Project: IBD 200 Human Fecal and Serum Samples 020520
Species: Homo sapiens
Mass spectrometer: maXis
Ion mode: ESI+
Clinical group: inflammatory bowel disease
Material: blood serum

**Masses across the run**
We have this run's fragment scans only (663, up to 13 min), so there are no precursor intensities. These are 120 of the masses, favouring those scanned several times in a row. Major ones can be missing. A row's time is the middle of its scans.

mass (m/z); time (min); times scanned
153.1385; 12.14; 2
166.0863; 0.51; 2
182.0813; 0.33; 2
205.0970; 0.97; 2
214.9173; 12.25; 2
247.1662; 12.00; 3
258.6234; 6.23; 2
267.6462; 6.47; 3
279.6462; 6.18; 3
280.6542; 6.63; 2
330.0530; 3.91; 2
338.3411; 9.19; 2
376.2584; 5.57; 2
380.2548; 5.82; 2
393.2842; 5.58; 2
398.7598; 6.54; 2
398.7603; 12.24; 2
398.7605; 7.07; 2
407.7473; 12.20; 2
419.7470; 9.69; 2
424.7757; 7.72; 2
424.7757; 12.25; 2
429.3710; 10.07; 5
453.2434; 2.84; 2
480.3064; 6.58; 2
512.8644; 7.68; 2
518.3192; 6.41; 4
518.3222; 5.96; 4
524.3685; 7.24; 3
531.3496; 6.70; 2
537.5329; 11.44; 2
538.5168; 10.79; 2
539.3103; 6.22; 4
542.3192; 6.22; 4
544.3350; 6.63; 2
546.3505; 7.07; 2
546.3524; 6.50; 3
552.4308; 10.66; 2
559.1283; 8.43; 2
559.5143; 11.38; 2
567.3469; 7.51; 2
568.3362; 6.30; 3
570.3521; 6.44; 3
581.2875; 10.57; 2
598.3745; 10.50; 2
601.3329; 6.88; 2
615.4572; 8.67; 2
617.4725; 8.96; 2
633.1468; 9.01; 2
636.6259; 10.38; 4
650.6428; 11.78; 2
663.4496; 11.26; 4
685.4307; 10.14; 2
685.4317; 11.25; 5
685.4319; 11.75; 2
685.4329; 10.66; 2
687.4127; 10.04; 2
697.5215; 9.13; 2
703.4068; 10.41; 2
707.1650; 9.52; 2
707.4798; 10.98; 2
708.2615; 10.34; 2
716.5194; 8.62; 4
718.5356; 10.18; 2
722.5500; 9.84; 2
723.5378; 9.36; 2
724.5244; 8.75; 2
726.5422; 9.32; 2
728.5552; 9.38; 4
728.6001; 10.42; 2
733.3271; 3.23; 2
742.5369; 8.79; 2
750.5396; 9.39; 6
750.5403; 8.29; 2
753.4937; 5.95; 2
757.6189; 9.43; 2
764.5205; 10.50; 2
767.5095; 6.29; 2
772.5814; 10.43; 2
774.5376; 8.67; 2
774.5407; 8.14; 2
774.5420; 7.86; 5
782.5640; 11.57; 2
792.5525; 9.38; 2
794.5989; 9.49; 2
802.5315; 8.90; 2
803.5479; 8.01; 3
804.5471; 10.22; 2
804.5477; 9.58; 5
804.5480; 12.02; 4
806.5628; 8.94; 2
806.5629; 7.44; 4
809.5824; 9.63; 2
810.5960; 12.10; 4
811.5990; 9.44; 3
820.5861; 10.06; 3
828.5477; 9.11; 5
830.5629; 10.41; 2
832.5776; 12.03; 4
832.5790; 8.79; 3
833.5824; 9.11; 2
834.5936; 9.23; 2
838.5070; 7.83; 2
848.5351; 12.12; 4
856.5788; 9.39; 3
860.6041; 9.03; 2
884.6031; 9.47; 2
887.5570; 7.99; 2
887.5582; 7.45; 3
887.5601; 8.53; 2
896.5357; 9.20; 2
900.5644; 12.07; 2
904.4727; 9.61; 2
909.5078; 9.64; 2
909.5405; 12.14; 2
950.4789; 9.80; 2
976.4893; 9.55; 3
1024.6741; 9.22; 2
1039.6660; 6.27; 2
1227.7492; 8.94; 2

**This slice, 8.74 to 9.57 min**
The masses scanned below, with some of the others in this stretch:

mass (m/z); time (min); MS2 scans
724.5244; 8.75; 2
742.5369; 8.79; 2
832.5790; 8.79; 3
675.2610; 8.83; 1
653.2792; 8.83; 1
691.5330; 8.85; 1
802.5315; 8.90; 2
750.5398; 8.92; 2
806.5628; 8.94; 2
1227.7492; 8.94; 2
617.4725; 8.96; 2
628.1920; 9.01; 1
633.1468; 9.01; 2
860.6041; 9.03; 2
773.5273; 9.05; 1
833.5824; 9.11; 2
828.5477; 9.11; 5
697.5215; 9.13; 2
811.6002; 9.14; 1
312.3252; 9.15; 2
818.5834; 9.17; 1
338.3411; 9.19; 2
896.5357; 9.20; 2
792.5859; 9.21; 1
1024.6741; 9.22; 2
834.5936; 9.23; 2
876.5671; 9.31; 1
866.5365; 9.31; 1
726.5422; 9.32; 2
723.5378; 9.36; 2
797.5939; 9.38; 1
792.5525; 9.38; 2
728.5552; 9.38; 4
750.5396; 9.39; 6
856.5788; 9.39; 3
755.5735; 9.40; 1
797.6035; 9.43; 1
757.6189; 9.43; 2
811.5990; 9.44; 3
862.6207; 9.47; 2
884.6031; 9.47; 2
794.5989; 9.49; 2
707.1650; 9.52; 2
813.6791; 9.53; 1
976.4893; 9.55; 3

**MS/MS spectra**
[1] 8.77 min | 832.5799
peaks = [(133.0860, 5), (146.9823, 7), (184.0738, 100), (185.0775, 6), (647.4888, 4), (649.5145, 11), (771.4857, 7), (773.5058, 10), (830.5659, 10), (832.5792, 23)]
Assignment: Likely formula C48H82NO8P ([M+H]+, ion C48H83NO8P+). (p = 0.90) Class: Glycerophospholipids.

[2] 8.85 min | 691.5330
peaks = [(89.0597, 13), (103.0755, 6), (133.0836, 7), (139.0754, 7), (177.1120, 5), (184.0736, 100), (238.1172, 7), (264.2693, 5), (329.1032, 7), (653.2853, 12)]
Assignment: Tentatively the lipid SM 32:1;O3 (C37H75N2O7P, [M+H]+). This scan alone may not settle the call. (p = 0.63).
Peak formulas, by exact mass:
- m/z 264.2693 C18H34N+
- m/z 139.0754 C8H11O2+
- m/z 103.0755 C5H11O2+

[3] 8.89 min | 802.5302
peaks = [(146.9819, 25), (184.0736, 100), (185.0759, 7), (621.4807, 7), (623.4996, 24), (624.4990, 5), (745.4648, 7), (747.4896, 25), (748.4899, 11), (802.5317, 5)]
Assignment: Probably PC 38:8, C46H76NO8P, as [M+H]+. (p = 0.87).
Peak formulas, by exact mass:
- m/z 748.4899 C42H71NO8P+ loss of C4H6
- m/z 747.4896 C42H70NO8P+•

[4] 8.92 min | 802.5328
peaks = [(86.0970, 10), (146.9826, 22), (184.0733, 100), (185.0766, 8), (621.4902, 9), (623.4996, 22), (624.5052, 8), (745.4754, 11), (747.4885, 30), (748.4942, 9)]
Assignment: Probably PC 38:8, C46H76NO8P, as [M+H]+. (p = 0.87).
Peak formulas, by exact mass:
- m/z 747.4885 C42H70NO8P+•
- m/z 745.4754 C42H68NO8P+•
- m/z 86.0970 C5H12N+

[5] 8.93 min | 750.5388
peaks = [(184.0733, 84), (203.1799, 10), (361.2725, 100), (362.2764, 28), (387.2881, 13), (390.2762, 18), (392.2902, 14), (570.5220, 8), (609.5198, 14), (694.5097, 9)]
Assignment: Ion formula C43H77NO7P+; adduct and structure open.

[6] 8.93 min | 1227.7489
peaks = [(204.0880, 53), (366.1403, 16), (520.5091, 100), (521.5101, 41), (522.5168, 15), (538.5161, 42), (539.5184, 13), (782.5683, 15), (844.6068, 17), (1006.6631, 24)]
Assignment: Ion formula C60H111N2O23+; adduct and structure open. Much of the strong signal is not assigned to this ion.

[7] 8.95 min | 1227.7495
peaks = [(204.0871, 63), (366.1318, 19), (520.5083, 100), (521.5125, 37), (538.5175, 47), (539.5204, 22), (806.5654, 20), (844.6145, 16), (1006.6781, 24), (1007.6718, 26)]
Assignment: Ion formula C60H111N2O23+; adduct and structure open. This scan alone may not settle the call.

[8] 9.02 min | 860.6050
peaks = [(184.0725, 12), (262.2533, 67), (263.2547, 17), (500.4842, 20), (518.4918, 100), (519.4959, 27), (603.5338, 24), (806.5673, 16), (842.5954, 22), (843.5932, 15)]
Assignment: Ion formula C46H86NO13+; adduct and structure open.

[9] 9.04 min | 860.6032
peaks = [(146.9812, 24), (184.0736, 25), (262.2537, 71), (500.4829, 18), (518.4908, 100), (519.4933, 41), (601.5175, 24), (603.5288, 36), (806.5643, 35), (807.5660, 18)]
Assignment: Ion formula C46H86NO13+; adduct and structure open. (p = 0.94). Class: Sphingolipids. This scan alone may not settle the call.
Peak formulas, by exact mass:
- m/z 806.5643 C42H80NO13+ loss of C4H6
- m/z 603.5288 C38H69NO4+•
- m/z 262.2537 C18H32N+
- m/z 146.9812 C3HNO6+•

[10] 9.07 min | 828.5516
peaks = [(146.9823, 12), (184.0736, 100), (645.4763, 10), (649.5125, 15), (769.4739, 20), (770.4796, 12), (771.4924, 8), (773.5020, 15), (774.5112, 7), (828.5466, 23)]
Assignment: Ion formula probably C46H80NNaO8P+. (p = 0.85).
Peak formulas, by exact mass:
- m/z 828.5466 C46H80NNaO8P+ (precursor)
- m/z 773.5020 C42H73NNaO8P+•
- m/z 771.4924 C43H73NaO8P+ loss of C3H7N
- m/z 770.4796 C42H70NNaO8P+ loss of C4H10
- m/z 146.9823 C2H5NaO4P+

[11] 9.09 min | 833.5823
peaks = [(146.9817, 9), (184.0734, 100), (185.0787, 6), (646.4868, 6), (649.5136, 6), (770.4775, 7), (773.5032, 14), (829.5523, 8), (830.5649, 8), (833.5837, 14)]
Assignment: Probably PC 40:7, C48H82NO8P, as [M+H]+. The selected precursor is its M+1 isotope peak. (p = 0.70)

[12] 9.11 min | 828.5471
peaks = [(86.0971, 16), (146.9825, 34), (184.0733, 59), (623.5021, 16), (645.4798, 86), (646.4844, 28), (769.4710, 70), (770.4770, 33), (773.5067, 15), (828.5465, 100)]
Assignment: Low-mass fragments fit 86.0971 C5H12N+. No formula scored well. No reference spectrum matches. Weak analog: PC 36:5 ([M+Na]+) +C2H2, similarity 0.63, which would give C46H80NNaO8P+.

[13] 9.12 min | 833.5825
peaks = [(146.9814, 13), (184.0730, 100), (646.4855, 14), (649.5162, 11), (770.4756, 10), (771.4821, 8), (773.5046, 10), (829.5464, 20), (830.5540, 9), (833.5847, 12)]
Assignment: Tentatively the lipid PC 40:7 (C48H82NO8P, [M+H]+). The selected precursor is its M+1 isotope peak. (p = 0.65)

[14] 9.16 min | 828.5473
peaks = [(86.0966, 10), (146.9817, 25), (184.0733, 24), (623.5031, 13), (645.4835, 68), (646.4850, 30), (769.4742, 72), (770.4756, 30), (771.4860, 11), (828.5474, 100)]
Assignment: Low-mass fragments fit 86.0966 C5H12N+. No formula scored well. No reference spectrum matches. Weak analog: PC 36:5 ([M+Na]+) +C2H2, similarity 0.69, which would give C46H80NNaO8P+.

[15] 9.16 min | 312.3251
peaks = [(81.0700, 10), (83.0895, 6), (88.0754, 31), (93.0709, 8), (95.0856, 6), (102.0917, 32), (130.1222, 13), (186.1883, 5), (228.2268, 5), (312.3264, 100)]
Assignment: Likely formula C20H41NO ([M+H]+, ion C20H42NO+). (p = 0.96). Class: Fatty Acyls.
Structure candidates for C20H41NO [M+H]+, most likely first:
- Icosanamide, CCCCCCCCCCCCCCCCCCCC(N)=O (47%)
- other (53%)
Peak formulas, by exact mass:
- m/z 312.3264 C20H42NO+ (precursor)
- m/z 130.1222 C7H16NO+
- m/z 102.0917 C5H12NO+
- m/z 95.0856 C7H11+
- m/z 93.0709 C7H9+
- m/z 88.0754 C4H10NO+
- m/z 81.0700 C6H9+

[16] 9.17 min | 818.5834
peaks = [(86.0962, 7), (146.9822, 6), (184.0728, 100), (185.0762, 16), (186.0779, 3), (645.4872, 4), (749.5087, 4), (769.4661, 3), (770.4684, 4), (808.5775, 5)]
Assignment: Ion formula probably C44H85NO10P+. This scan alone may not settle the call. (p = 0.84).
Peak formulas, by exact mass:
- m/z 645.4872 C36H70O7P+
- m/z 86.0962 C5H12N+

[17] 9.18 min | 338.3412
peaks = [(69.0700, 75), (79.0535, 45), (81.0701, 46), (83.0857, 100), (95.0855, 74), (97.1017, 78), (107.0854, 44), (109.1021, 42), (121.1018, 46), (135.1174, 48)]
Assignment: Tentative: FA 22:1 amide (C22H43NO, [M+H]+).
Peak formulas, by exact mass:
- m/z 135.1174 C10H15+
- m/z 121.1018 C9H13+
- m/z 109.1021 C8H13+
- m/z 107.0854 C8H11+
- m/z 97.1017 C7H13+
- m/z 95.0855 C7H11+
- m/z 83.0857 C6H11+
- m/z 81.0701 C6H9+
- m/z 69.0700 C5H9+

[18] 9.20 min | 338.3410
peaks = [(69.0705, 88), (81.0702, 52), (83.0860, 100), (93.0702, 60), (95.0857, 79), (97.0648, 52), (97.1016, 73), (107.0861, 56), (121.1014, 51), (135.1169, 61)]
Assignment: Likely formula C22H43NO ([M+H]+, ion C22H44NO+). (p = 0.94). Class: Fatty Acyls.
Peak formulas, by exact mass:
- m/z 135.1169 C10H15+
- m/z 121.1014 C9H13+
- m/z 107.0861 C8H11+
- m/z 97.1016 C7H13+
- m/z 97.0648 C6H9O+
- m/z 95.0857 C7H11+
- m/z 93.0702 C7H9+
- m/z 83.0860 C6H11+
- m/z 81.0702 C6H9+
- m/z 69.0705 C5H9+

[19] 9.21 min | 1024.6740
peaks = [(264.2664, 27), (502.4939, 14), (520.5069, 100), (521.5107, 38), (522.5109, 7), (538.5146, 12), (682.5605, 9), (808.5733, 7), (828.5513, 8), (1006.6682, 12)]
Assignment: Ion formula C52H98NO18+; adduct and structure open. Much of the strong signal is not assigned to this ion.

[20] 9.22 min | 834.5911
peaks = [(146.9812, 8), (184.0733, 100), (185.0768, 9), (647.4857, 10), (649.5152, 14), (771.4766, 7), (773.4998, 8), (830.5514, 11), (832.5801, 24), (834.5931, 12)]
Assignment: Probably PC 40:6, C48H84NO8P, as [M+H]+. (p = 0.90).
Peak formulas, by exact mass:
- m/z 647.4857 C39H68O5P+

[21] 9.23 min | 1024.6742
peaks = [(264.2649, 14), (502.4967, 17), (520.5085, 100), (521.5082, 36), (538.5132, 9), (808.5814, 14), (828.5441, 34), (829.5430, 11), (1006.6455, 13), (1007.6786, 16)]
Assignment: Ion formula C52H98NO18+; adduct and structure open. Much of the strong signal is not assigned to this ion.

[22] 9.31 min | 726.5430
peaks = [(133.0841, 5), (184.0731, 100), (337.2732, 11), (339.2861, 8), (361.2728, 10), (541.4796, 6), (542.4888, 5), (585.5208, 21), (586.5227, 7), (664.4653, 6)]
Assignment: Ion formula C41H77NO7P+; adduct and structure open. (p = 0.91). Class: Glycerophospholipids.
Peak formulas, by exact mass:
- m/z 337.2732 C21H37O3+

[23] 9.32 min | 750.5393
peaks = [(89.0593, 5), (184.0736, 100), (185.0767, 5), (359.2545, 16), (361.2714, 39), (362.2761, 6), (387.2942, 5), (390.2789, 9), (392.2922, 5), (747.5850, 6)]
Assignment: Ion formula C43H77NO7P+; adduct and structure open. (p = 1.00). Class: Glycerophospholipids.
Peak formulas, by exact mass:
- m/z 392.2922 C20H43NO4P+

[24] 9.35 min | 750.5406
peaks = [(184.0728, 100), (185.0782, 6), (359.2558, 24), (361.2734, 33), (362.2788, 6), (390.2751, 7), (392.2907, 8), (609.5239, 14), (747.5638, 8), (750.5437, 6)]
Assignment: Ion formula C43H77NO7P+; adduct and structure open. (p = 1.00). Class: Glycerophospholipids.
Peak formulas, by exact mass:
- m/z 750.5437 C43H77NO7P+ (precursor)
- m/z 361.2734 C23H37O3+

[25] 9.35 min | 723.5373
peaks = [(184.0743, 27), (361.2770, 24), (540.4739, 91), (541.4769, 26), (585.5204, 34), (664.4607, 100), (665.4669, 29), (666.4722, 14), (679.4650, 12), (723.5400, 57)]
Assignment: Ion formula C39H77N2NaO6P+; adduct and structure open. This scan alone may not settle the call.

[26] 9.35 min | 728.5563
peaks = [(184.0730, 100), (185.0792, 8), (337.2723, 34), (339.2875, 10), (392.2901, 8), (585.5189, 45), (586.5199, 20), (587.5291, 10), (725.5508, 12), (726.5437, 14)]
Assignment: Ion formula C41H79NO7P+; adduct and structure open. (p = 0.99)

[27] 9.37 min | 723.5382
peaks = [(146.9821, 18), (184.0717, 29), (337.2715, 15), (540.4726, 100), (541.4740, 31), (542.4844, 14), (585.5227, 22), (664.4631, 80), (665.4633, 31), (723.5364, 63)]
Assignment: Candidate ion formulas, none certain: C39H77N2NaO6P+ 0.08. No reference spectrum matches.

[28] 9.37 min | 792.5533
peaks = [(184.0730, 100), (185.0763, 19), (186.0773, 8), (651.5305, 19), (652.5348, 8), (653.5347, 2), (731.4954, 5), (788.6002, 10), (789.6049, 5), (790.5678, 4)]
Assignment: Ion formula C45H79NO8P+; adduct and structure open. (p = 0.95)

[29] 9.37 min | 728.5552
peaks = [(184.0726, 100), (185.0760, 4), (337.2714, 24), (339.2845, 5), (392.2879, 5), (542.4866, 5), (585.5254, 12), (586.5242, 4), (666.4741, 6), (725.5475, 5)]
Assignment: Ion formula C41H79NO7P+; adduct and structure open. This scan alone may not settle the call.

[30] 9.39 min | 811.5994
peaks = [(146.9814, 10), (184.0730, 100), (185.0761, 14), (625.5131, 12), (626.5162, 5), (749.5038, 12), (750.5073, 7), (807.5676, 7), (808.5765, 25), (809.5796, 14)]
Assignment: Probably PC 38:4, C46H84NO8P, as [M+H]+. The selected precursor is its M+1 isotope peak. (p = 0.89)

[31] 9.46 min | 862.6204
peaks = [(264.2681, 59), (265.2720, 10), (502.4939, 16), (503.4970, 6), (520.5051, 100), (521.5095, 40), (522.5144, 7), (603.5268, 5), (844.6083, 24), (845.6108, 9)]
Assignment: Ion formula C46H88NO13+; adduct and structure open. This scan alone may not settle the call.

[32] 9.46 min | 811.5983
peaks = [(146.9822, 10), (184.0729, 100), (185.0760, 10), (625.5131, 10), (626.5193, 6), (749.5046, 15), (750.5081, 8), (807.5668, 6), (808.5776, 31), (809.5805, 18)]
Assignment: Ion formula probably C46H85NO8P+. The selected precursor is its M+1 isotope peak. (p = 0.75)

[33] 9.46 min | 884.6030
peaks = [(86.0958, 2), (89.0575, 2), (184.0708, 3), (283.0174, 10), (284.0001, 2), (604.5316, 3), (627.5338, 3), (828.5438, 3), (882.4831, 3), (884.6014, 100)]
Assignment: Mass differences fit C4H8 to 828.5438. Low-mass fragments fit 86.0958 C5H12N+. No formula scored well. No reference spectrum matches.

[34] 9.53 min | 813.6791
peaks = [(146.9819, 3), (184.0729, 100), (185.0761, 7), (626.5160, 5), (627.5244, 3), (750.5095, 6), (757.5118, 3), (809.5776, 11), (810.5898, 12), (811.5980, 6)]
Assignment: Ion formula C47H94N2O6P+; adduct and structure open.

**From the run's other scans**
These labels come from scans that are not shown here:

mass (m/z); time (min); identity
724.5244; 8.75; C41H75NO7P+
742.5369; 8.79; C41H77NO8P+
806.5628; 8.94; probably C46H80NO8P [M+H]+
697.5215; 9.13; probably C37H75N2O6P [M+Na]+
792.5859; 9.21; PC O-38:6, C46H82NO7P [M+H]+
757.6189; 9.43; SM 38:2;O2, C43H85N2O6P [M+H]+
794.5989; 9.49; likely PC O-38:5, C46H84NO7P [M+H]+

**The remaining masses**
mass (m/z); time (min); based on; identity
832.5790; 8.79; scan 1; probably C48H82NO8P [M+H]+
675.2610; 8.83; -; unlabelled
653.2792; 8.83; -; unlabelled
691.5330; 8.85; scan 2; tentatively SM 32:1;O3, C37H75N2O7P [M+H]+
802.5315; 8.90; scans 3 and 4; likely PC 38:8, C46H76NO8P [M+H]+
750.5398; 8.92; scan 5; probably C43H77NO7P+
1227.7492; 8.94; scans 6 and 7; probably C60H111N2O23+ (the spectrum may be mixed)
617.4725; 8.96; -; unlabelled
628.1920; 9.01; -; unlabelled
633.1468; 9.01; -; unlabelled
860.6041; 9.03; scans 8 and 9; probably C46H86NO13+
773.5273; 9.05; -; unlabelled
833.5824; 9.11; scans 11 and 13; perhaps an isotope peak of C48H83NO8P+
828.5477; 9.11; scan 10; tentatively C46H80NNaO8P+
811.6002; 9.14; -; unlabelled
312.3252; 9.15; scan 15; probably C20H41NO [M+H]+
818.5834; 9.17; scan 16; tentatively C44H85NO10P+
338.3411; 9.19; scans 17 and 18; tentatively FA 22:1 amide or an isomer, C22H43NO [M+H]+, usually a lab contaminant
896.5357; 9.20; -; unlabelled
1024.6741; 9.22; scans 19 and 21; probably C52H98NO18+ (the spectrum may be mixed)
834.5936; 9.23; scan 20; likely PC 40:6, C48H84NO8P [M+H]+
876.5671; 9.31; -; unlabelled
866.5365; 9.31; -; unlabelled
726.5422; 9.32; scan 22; C41H77NO7P+
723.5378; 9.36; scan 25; probably C39H77N2NaO6P+
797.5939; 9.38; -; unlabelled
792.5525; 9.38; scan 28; C45H79NO8P+
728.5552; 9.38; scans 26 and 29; C41H79NO7P+
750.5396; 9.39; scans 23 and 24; C43H77NO7P+
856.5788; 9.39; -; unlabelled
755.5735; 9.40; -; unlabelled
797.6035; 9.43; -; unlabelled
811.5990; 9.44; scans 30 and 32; perhaps an isotope peak of C46H85NO8P+
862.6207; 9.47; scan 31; probably C46H88NO13+
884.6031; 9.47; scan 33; unlabelled
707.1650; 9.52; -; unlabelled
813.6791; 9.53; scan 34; probably C47H94N2O6P+
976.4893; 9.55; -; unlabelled